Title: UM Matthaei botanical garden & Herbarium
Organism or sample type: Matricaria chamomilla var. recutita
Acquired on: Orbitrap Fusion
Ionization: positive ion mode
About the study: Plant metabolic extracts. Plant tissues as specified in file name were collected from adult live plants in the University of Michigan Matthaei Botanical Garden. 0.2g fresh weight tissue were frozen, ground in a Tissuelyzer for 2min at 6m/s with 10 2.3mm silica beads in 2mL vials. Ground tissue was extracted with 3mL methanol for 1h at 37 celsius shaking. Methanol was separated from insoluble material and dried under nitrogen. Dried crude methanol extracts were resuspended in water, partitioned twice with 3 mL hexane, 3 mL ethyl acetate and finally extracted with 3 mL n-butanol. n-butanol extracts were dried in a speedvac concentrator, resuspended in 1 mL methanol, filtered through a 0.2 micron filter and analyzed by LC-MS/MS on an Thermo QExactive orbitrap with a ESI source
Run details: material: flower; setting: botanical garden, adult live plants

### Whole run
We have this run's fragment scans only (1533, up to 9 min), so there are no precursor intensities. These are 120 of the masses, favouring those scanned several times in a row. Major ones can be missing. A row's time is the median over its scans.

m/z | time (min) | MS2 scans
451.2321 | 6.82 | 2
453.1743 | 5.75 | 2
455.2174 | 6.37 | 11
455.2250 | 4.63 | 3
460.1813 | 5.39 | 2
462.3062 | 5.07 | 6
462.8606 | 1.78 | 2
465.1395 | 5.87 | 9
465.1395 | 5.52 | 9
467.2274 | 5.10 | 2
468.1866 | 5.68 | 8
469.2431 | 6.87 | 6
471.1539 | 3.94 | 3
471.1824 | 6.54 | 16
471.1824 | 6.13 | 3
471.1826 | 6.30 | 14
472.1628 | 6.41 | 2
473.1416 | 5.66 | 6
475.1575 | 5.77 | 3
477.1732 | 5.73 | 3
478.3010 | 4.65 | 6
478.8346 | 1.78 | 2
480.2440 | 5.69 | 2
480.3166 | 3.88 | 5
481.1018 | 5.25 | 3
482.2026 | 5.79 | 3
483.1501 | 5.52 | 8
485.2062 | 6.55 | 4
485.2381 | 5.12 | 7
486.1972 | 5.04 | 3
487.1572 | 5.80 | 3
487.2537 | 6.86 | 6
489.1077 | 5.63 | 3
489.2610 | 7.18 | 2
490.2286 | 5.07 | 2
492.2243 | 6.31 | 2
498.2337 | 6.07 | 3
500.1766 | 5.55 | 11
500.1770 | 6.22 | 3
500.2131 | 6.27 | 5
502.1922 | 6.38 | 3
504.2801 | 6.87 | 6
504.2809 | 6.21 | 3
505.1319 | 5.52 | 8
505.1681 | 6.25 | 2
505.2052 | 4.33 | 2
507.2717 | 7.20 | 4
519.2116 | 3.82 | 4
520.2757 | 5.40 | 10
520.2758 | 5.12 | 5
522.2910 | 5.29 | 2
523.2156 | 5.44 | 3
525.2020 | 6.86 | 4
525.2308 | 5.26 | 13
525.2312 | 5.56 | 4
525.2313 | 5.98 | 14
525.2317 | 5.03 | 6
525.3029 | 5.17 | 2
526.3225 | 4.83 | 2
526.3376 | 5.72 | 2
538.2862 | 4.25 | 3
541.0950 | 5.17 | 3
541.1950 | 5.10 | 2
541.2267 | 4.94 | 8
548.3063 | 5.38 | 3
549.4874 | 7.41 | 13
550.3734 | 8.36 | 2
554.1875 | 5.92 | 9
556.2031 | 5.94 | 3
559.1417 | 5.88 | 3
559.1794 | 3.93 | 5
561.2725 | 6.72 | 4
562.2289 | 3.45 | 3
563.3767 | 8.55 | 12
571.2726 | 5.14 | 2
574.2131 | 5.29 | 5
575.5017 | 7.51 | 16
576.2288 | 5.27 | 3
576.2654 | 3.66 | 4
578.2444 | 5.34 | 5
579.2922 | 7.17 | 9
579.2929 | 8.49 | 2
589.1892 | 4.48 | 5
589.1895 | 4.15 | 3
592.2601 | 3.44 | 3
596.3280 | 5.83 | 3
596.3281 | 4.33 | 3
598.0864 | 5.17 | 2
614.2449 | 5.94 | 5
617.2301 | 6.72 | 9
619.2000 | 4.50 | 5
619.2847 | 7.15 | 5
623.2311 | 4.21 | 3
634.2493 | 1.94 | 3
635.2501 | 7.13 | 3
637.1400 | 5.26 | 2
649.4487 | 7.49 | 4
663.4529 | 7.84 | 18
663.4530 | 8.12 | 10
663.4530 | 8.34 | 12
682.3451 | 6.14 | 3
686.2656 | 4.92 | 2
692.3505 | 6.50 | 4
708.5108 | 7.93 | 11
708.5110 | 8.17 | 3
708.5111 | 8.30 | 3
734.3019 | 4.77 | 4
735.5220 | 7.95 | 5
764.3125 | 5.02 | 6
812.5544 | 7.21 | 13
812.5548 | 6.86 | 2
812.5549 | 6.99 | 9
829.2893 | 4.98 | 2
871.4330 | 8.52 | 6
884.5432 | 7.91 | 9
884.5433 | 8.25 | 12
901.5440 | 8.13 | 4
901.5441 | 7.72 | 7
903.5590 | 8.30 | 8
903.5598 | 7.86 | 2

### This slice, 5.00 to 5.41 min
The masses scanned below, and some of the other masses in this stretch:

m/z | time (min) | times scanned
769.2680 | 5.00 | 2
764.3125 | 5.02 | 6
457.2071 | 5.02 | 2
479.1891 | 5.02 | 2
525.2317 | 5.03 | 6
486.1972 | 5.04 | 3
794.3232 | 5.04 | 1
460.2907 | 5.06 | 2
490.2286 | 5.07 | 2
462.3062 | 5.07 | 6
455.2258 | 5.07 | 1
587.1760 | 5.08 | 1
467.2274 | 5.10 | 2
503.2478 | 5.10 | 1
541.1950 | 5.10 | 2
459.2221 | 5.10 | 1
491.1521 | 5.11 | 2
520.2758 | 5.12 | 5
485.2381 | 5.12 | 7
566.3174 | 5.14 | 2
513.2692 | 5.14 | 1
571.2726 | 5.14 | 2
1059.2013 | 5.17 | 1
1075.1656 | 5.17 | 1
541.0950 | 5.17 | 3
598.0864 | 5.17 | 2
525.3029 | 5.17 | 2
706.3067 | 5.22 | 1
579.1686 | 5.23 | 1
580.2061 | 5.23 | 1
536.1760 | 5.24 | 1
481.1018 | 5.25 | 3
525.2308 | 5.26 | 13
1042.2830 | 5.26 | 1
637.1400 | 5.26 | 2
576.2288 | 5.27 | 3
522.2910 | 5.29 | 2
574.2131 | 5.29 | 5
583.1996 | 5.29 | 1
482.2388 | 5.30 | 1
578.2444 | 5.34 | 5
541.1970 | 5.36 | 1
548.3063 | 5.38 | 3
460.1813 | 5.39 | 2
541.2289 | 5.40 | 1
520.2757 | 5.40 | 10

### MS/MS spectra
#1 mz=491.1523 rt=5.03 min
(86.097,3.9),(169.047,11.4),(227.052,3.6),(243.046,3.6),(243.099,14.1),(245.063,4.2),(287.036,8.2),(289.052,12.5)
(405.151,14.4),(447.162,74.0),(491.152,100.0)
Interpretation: Fragments: 447.162 C21H28NaO9+, 405.151 C19H26NaO8+. Ion C22H28NaO11+, likely [M+Na]+ of C22H28O11; structure open. (p = 0.95)

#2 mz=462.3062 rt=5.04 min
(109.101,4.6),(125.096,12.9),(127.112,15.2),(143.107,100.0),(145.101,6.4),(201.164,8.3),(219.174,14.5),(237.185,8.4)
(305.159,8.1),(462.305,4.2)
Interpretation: Ion C23H44NO8+, likely [M+NH4]+ of C23H40O8; structure open. This scan alone may not settle the call. (p = 0.76)

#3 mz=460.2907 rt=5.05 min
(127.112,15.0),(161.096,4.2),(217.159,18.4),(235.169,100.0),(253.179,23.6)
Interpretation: Peaks explained: 253.179 C15H25O3+, 235.169 C15H23O2+, 217.159 C15H21O+, 161.096 C11H13O+, 127.112 C8H15O+. Ion C23H42NO8+, likely [M+NH4]+ of C23H38O8; structure open. (p = 0.80)

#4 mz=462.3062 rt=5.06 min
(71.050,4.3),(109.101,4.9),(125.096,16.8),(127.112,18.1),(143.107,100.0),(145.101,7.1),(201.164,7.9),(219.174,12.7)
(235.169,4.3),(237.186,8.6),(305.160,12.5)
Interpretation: Ion C23H44NO8+, likely [M+NH4]+ of C23H40O8; structure open. This scan alone may not settle the call. (p = 0.76)

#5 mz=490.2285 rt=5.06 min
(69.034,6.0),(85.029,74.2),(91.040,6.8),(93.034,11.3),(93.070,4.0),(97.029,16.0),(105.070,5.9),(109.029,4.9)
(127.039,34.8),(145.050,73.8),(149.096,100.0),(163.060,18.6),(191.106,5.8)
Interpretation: Fragments: 149.096 C10H13O+, 85.029 C4H5O2+. Level 3: related to the [M+NH4]+ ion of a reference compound, C=CCc1ccc(OC2OC(COC3OC(CO)C(O)C(O)C3O)C(O)C(O)C2O)c(O)c1, with +CH2 -O (-1.9793 Da). Ion C22H36NO11+, neutral C22H32O11. Treat the relationship as a lead only.

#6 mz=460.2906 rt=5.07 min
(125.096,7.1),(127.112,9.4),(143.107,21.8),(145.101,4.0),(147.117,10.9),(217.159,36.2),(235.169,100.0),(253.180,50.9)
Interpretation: Peaks explained: 253.180 C15H25O3+, 235.169 C15H23O2+, 217.159 C15H21O+, 147.117 C11H15+, 143.107 C8H15O2+, 127.112 C8H15O+. Ion C23H42NO8+, likely [M+NH4]+ of C23H38O8; structure open. (p = 0.80)

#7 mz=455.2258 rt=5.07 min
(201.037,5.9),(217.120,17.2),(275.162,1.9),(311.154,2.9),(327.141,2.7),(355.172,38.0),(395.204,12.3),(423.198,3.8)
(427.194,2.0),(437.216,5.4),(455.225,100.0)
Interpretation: Mass differences fit H2O to 437.216, C2H4O2 to 395.204. Assigned product ions: 437.216 C21H34NaO8+, 423.198 C20H32NaO8+, 395.204 C19H32NaO7+, 355.172 C16H28NaO7+, 217.120 C12H18NaO2+, 201.037 C6H10NaO6+. Ion C21H36NaO9+, likely [M+Na]+ of C21H36O9; structure open. (p = 0.86)

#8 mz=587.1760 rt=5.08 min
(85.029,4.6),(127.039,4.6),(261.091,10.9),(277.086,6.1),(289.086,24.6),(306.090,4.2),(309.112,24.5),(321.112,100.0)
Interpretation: Peaks explained: 321.112 C20H17O4+, 309.112 C19H17O4+, 289.086 C19H13O3+, 277.086 C18H13O3+, 261.091 C18H13O2+, 85.029 C4H5O2+. The ion is C29H31O13+. (p = 0.98)

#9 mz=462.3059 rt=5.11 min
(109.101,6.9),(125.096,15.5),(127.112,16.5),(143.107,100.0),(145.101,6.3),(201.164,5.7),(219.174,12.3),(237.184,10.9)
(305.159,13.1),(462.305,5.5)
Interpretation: Ion C23H44NO8+, likely [M+NH4]+ of C23H40O8; structure open. This scan alone may not settle the call. (p = 0.85)

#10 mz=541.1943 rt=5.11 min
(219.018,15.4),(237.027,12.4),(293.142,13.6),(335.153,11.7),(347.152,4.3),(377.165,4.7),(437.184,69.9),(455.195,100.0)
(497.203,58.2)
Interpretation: Mass differences fit CO2 to 497.203, C3H2O3 to 455.195. Tentative composition C25H33O13+. This scan alone may not settle the call.

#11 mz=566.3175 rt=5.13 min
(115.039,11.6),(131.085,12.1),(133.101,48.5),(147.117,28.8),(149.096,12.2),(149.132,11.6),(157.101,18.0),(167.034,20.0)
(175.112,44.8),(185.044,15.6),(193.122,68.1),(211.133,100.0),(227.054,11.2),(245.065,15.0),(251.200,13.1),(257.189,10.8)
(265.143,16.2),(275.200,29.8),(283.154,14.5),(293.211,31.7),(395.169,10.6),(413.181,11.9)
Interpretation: Peaks explained: 293.211 C18H29O3+, 275.200 C18H27O2+, 211.133 C12H19O3+, 193.122 C12H17O2+, 175.112 C12H15O+, 133.101 C10H13+. Ion C26H48NO12+, likely [M+NH4]+ of C26H44O12; structure open. (p = 0.84)

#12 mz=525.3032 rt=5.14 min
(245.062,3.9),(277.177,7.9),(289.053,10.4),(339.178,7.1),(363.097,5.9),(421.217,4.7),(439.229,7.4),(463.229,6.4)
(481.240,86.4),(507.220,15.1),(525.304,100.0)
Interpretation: Assigned ions: 481.240 C23H38NaO9+, 439.229 C21H36NaO8+, 339.178 C16H28NaO6+, 289.053 C9H14NaO9+, 277.177 C15H26NaO3+. Tentative composition C26H46NaO9+. (p = 0.53)

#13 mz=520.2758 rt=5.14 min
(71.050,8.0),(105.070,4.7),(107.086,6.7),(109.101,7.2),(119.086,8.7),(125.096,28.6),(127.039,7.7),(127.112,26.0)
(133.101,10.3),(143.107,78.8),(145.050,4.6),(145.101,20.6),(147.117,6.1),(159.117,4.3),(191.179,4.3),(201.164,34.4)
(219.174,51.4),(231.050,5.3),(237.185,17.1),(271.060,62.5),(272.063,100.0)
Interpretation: Assigned ions: 271.060 C15H11O5+, 219.174 C15H23O+, 201.164 C15H21+, 143.107 C8H15O2+. Ion C24H42NO11+, likely [M+NH4]+ of C24H38O11; structure open. (p = 0.99)

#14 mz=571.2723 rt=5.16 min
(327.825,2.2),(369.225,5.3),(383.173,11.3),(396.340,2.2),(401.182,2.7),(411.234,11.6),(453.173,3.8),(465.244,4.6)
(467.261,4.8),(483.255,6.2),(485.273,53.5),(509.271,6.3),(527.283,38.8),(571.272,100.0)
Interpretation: Comes out with scan 11, and together they fit one molecule, C26H44O12, as [M+NH4]+ there and [M+Na]+ here. The ion is then C26H44NaO12+.

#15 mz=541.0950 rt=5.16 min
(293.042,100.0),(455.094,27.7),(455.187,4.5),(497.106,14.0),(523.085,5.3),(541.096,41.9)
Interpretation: Mass differences fit CO2 to 497.106, C3H2O3 to 455.094. Fragments: 455.094 C21H20NaO10+, 293.042 C15H10NaO5+. [M+Na]+ of C24H22O13; probably O=C(O)CC(=O)OCC1OC(Oc2cc(O)c3c(=O)cc(-c4ccc(O)cc4)oc3c2)C(O)C(O)C1O or a near isomer. (p = 0.83).
Ranked candidates for C24H22O13 [M+Na]+: 0.16 O=C(O)CC(=O)OCC1OC(Oc2cc(O)c3c(=O)cc(-c4ccc(O)cc4)oc3c2)C(O)C(O)C1O; 0.06 Malonylgenistin, O=C(O)CC(=O)OCC1OC(Oc2cc(O)c3c(=O)c(-c4ccc(O)cc4)coc3c2)C(O)C(O)C1O; 0.78 none of these

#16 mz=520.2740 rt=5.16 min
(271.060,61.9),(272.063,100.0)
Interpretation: The ion is C24H42NO11+. This scan alone may not settle the call.

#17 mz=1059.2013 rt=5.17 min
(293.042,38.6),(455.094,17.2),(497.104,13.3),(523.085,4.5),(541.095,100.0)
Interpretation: Comes out with scan 15, and the two masses fit one molecule, C24H22O13, as [M+Na]+ there and [2M+Na]+ here. That would make the ion C48H44NaO26+.

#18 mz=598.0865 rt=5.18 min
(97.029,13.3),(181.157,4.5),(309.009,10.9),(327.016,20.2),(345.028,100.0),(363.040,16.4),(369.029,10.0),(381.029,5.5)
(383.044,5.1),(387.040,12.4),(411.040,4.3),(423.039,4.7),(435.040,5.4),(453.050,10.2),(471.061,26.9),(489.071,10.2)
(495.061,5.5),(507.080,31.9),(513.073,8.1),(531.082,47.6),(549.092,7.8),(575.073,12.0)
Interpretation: By mass alone: 97.029 C5H5O2+. Ranked ion formulas (unconfirmed): C18H25NNaO20+ 0.09. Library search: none.

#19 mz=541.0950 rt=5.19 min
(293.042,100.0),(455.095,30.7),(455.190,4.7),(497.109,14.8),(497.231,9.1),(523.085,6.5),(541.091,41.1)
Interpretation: Mass differences fit C3H2O3 to 455.095. Assigned ions: 523.085 C24H20NaO12+, 293.042 C15H10NaO5+. [M+Na]+ of C24H22O13; probably O=C(O)CC(=O)OCC1OC(Oc2cc(O)c3c(=O)cc(-c4ccc(O)cc4)oc3c2)C(O)C(O)C1O or a near isomer. (p = 0.83).
Ranked candidates for C24H22O13 [M+Na]+: 0.16 O=C(O)CC(=O)OCC1OC(Oc2cc(O)c3c(=O)cc(-c4ccc(O)cc4)oc3c2)C(O)C(O)C1O; 0.06 Malonylgenistin, O=C(O)CC(=O)OCC1OC(Oc2cc(O)c3c(=O)c(-c4ccc(O)cc4)coc3c2)C(O)C(O)C1O; 0.78 none of these

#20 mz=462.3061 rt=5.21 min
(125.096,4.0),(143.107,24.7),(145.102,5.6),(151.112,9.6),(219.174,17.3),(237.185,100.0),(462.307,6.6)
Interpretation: Ion C23H44NO8+, likely [M+NH4]+ of C23H40O8; structure open. This scan alone may not settle the call. (p = 0.76)

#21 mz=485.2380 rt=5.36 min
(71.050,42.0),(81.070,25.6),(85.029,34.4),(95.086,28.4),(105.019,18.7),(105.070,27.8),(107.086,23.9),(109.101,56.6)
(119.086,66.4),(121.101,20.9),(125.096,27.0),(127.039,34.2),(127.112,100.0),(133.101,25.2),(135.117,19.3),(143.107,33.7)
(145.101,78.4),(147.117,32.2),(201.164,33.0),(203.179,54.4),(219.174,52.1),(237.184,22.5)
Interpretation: This mass peaks at the same time as that of scan 13, and the two masses fit one molecule, C24H38O11, as [M+NH4]+ there and [M+H-H2O]+ here. The ion is then C24H37O10+.

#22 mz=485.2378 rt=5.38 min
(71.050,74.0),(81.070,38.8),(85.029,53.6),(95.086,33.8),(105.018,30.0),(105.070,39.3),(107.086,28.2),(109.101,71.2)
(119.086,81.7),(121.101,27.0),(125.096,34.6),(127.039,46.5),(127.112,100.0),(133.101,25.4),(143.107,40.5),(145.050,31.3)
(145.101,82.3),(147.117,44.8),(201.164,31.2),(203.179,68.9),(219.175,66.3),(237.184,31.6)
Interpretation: This mass peaks at the same time as that of scan 13, and the two masses fit one molecule, C24H38O11, as [M+NH4]+ there and [M+H-H2O]+ here. The ion is then C24H37O10+.

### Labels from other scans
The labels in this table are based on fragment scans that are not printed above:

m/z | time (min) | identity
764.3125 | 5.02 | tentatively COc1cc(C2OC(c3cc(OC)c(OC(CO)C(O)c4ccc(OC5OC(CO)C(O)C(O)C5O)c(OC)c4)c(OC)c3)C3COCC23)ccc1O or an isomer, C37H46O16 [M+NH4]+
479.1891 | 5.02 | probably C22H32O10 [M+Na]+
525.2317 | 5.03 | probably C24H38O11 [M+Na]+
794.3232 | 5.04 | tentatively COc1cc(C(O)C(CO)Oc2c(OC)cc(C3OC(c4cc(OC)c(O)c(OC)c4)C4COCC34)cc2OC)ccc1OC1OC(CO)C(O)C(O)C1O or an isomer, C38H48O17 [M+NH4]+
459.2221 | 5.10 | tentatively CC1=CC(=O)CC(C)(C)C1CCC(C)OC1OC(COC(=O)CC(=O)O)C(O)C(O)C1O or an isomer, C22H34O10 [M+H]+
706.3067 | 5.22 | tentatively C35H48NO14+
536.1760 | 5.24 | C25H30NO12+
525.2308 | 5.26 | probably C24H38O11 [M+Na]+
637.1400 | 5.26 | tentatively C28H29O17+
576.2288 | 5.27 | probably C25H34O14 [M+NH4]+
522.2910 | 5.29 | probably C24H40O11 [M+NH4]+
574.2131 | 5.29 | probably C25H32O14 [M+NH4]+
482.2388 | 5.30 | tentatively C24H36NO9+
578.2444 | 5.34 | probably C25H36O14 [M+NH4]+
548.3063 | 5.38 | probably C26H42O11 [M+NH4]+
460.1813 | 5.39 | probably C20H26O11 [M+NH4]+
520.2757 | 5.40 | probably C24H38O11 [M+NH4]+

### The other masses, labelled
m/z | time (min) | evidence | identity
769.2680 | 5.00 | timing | probably [M+Na]+ of the molecule that gives 764.3125 (C37H46O16)
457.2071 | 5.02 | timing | probably [M+H]+ of the molecule that gives 479.1891 (C22H32O10)
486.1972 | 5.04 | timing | probably [M+NH4]+ of the molecule that gives 491.1521 (C22H28O11)
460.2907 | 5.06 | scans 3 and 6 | probably C23H38O8 [M+NH4]+
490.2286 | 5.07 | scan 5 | probably C22H32O11 [M+NH4]+
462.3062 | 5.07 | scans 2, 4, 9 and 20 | probably C23H40O8 [M+NH4]+
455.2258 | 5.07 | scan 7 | probably C21H36O9 [M+Na]+
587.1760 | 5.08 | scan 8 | C29H31O13+
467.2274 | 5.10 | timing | probably [M+H-2H2O]+ of the molecule that gives 520.2758 (C24H38O11)
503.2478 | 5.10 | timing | probably [M+H]+ of the molecule that gives 520.2758 (C24H38O11)
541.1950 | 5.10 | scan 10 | tentatively C25H33O13+
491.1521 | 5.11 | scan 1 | probably C22H28O11 [M+Na]+
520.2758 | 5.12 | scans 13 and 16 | probably C24H38O11 [M+NH4]+
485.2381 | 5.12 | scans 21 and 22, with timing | probably [M+H-H2O]+ of the molecule that gives 520.2758 (C24H38O11)
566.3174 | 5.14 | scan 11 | probably C26H44O12 [M+NH4]+
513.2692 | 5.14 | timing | probably [M+H-2H2O]+ of the molecule that gives 566.3174 (C26H44O12)
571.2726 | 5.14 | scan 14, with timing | probably [M+Na]+ of the molecule that gives 566.3174 (C26H44O12)
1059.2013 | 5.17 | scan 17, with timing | probably [2M+Na]+ of the molecule that gives 541.0950 (C24H22O13)
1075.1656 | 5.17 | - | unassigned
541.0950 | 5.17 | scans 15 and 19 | likely O=C(O)CC(=O)OCC1OC(Oc2cc(O)c3c(=O)cc(-c4ccc(O)cc4)oc3c2)C(O)C(O)C1O or an isomer, C24H22O13 [M+Na]+
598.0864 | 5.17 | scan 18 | unassigned
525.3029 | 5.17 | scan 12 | tentatively C26H46NaO9+
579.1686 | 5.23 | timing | probably [M+Na]+ of the molecule that gives 574.2131 (C25H32O14)
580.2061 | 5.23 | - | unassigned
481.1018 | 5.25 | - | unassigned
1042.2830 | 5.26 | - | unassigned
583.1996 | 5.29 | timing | probably [M+Na]+ of the molecule that gives 578.2444 (C25H36O14)
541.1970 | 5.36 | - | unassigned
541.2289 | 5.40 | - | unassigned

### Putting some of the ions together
- At 5.02 min, 2 masses probably come from one molecule, tentatively COc1cc(C2OC(c3cc(OC)c(OC(CO)C(O)c4ccc(OC5OC(CO)C(O)C(O)C5O)c(OC)c4)c(OC)c3)C3COCC23)ccc1O or an isomer (C37H46O16): 764.3125 [M+NH4]+ and 769.2680 [M+Na]+.
- At 5.02 min, 2 masses probably come from one molecule, C22H32O10: 479.1891 [M+Na]+ and 457.2071 [M+H]+.
- At 5.11 min, 2 masses probably come from one molecule, C22H28O11: 491.1521 [M+Na]+ and 486.1972 [M+NH4]+.
- At 5.12 min, 4 masses probably come from one molecule, C24H38O11: 520.2758 [M+NH4]+, 503.2478 [M+H]+, 485.2381 [M+H-H2O]+ and 467.2274 [M+H-2H2O]+.
- At 5.14 min, 3 masses probably come from one molecule, C26H44O12: 566.3174 [M+NH4]+, 571.2726 [M+Na]+ and 513.2692 [M+H-2H2O]+.
- At 5.17 min, 2 masses probably come from one molecule, likely O=C(O)CC(=O)OCC1OC(Oc2cc(O)c3c(=O)cc(-c4ccc(O)cc4)oc3c2)C(O)C(O)C1O or an isomer (C24H22O13): 541.0950 [M+Na]+ and 1059.2013 [2M+Na]+.
- At 5.29 min, 2 masses probably come from one molecule, C25H32O14: 574.2131 [M+NH4]+ and 579.1686 [M+Na]+.
- At 5.34 min, 2 masses probably come from one molecule, C25H36O14: 578.2444 [M+NH4]+ and 583.1996 [M+Na]+.